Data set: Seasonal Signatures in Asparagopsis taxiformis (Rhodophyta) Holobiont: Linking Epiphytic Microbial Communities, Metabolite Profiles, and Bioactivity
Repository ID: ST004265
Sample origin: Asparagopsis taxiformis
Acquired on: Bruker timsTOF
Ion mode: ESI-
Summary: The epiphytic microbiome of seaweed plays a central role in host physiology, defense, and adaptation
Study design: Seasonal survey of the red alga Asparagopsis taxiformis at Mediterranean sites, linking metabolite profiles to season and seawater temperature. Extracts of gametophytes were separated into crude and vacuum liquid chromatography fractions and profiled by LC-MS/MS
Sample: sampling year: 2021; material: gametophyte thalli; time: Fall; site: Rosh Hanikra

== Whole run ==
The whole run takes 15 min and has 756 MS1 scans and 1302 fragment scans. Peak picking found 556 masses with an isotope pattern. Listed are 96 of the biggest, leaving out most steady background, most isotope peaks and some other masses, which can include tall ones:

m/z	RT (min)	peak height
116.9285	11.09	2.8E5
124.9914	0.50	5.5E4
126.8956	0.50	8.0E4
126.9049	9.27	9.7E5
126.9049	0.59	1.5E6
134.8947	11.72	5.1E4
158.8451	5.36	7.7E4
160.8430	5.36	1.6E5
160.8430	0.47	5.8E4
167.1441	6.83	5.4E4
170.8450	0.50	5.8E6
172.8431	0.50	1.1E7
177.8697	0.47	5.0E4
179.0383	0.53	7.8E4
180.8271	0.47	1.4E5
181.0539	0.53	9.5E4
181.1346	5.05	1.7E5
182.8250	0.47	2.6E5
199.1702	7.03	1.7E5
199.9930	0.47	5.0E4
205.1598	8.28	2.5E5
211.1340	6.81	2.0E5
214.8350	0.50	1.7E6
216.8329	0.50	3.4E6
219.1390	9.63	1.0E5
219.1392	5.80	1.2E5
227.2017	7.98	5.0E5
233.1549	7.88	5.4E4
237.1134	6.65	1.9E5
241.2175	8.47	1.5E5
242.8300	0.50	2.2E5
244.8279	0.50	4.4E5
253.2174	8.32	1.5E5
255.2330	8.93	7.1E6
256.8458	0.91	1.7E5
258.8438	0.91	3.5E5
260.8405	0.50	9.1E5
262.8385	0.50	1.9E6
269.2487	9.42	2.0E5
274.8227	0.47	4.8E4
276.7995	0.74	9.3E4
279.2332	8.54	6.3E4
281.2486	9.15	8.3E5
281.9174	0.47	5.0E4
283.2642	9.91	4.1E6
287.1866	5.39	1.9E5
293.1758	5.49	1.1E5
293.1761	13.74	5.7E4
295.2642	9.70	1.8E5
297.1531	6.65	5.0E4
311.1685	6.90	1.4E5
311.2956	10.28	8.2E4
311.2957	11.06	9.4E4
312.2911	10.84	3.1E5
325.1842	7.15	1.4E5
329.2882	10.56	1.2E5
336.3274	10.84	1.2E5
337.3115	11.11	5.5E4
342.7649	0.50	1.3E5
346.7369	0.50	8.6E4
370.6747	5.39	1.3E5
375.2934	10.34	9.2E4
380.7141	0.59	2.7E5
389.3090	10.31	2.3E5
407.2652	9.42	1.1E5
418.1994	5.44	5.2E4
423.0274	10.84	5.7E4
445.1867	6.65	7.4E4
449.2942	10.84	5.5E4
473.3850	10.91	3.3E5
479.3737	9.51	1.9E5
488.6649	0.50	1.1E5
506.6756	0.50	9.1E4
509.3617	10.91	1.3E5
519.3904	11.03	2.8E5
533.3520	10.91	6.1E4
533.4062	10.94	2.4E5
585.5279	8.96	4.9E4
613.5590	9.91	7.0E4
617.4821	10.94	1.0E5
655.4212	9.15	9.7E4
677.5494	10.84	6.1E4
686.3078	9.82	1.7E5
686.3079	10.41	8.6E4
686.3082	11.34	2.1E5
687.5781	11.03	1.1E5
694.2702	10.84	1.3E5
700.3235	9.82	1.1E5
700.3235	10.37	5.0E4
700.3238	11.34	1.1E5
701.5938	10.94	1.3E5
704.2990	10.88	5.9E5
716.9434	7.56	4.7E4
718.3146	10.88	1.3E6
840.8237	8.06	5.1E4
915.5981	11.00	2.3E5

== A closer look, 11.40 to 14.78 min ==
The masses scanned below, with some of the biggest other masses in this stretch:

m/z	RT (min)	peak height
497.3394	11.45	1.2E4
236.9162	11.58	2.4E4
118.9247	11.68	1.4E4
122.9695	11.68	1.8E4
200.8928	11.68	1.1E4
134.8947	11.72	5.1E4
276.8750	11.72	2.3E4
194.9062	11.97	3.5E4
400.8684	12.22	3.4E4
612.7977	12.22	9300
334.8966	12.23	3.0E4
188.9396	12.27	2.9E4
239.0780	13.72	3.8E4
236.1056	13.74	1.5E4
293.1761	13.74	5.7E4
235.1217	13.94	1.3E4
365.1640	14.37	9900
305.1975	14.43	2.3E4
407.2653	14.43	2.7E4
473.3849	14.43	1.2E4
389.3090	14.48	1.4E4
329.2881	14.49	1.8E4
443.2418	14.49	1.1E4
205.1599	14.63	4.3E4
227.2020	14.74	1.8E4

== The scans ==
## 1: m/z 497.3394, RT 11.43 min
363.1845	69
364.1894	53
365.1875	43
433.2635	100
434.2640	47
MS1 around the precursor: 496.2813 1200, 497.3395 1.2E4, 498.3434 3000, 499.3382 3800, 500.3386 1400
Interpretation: Tentative composition C29H50ClO4-. Another ion of the same compound would help confirm this. Much of the strong signal is not assigned to this ion.

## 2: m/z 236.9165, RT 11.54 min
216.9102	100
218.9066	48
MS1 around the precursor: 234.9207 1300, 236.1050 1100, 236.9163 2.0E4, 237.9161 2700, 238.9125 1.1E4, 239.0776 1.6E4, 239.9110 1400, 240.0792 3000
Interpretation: Likely inorganic or metal-containing ion. This scan alone may not settle the call. (p = 0.78)

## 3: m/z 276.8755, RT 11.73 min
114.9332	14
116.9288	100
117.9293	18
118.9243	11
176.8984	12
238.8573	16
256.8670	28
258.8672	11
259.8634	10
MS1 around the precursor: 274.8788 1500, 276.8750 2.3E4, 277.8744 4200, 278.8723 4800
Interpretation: Likely inorganic or metal-containing ion. (p = 0.80)

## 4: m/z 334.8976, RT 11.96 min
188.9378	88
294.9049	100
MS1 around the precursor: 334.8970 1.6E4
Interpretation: Likely inorganic or metal-containing ion. (p = 0.80)

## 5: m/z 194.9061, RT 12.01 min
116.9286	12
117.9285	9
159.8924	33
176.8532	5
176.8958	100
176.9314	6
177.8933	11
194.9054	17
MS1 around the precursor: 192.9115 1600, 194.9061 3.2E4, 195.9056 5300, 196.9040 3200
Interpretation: Likely inorganic or metal-containing ion. (p = 0.80)

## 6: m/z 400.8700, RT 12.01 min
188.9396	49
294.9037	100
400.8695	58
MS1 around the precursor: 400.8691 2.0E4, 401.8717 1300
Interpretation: Likely inorganic or metal-containing ion. This scan alone may not settle the call. (p = 0.77)

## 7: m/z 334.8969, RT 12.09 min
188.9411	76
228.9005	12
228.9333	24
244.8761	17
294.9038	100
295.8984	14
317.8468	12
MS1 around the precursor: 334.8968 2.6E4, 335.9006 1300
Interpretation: Likely inorganic or metal-containing ion. (p = 0.80)

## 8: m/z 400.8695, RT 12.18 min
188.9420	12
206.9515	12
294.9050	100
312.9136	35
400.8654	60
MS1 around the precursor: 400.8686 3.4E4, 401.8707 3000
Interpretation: Likely inorganic or metal-containing ion. (p = 0.80)

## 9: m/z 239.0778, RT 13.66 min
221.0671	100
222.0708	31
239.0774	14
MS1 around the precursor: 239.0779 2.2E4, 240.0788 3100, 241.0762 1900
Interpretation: C8H15O8-; most likely C8H16O8 as [M-H]-. No structure assigned. This scan alone may not settle the call. (p = 0.78).
Assigned peaks:
  221.0671 C8H13O7- (loss of H2O)
  239.0774 C8H15O8- (precursor)

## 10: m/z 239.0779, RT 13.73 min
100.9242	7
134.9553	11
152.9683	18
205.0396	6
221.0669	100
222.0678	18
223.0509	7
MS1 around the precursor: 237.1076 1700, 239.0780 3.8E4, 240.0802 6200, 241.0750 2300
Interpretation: C8H15O8-; most likely C8H16O8 as [M-H]-. No structure assigned. This scan alone may not settle the call. (p = 0.78).
Assigned peaks:
  221.0669 C8H13O7- (loss of H2O)

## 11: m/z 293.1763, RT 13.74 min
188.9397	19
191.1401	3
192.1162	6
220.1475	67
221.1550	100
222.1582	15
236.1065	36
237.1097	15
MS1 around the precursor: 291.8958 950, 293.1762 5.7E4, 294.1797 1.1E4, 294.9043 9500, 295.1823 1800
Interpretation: [M-H]- of C17H26O4; a weak lead is CC(C)(C)C1=CC(O)(CCC(=O)O)C=C(C(C)(C)C)C1=O or something close to it. (p = 0.51).
Possible structures for C17H26O4 [M-H]- (probability):
  CC(C)(C)C1=CC(O)(CCC(=O)O)C=C(C(C)(C)C)C1=O: 33%
  2-(3,5-ditert-butyl-4-hydroxyphenoxy)propanoic acid, CC(Oc1cc(C(C)(C)C)c(O)c(C(C)(C)C)c1)C(=O)O: 10%
  none of these: 57%
Assigned peaks:
  220.1475 C14H20O2-•
  221.1550 C14H21O2- (loss of C3H4O2)

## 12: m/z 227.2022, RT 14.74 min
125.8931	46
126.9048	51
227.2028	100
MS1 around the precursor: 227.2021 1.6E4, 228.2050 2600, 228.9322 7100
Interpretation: Composition C14H27O2-; not identified further. This scan alone may not settle the call.

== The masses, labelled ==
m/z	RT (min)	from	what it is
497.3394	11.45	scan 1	tentatively C29H50ClO4- (the spectrum may be mixed)
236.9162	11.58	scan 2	probably an inorganic or metal-containing ion
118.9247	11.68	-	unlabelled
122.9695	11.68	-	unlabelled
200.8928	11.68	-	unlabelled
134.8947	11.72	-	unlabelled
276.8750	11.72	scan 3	probably an inorganic or metal-containing ion
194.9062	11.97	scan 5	probably an inorganic or metal-containing ion
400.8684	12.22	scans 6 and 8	probably an inorganic or metal-containing ion
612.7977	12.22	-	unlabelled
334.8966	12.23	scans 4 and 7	probably an inorganic or metal-containing ion
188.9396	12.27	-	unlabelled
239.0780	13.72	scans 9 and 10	probably C8H16O8 [M-H]-
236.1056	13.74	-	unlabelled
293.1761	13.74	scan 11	tentatively CC(C)(C)C1=CC(O)(CCC(=O)O)C=C(C(C)(C)C)C1=O or an isomer, C17H26O4 [M-H]-, usually a lab contaminant
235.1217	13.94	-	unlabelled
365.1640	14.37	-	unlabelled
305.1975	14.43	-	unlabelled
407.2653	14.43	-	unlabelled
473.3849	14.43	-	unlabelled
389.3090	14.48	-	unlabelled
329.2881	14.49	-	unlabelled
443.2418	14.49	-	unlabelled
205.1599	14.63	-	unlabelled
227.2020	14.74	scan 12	probably C14H27O2-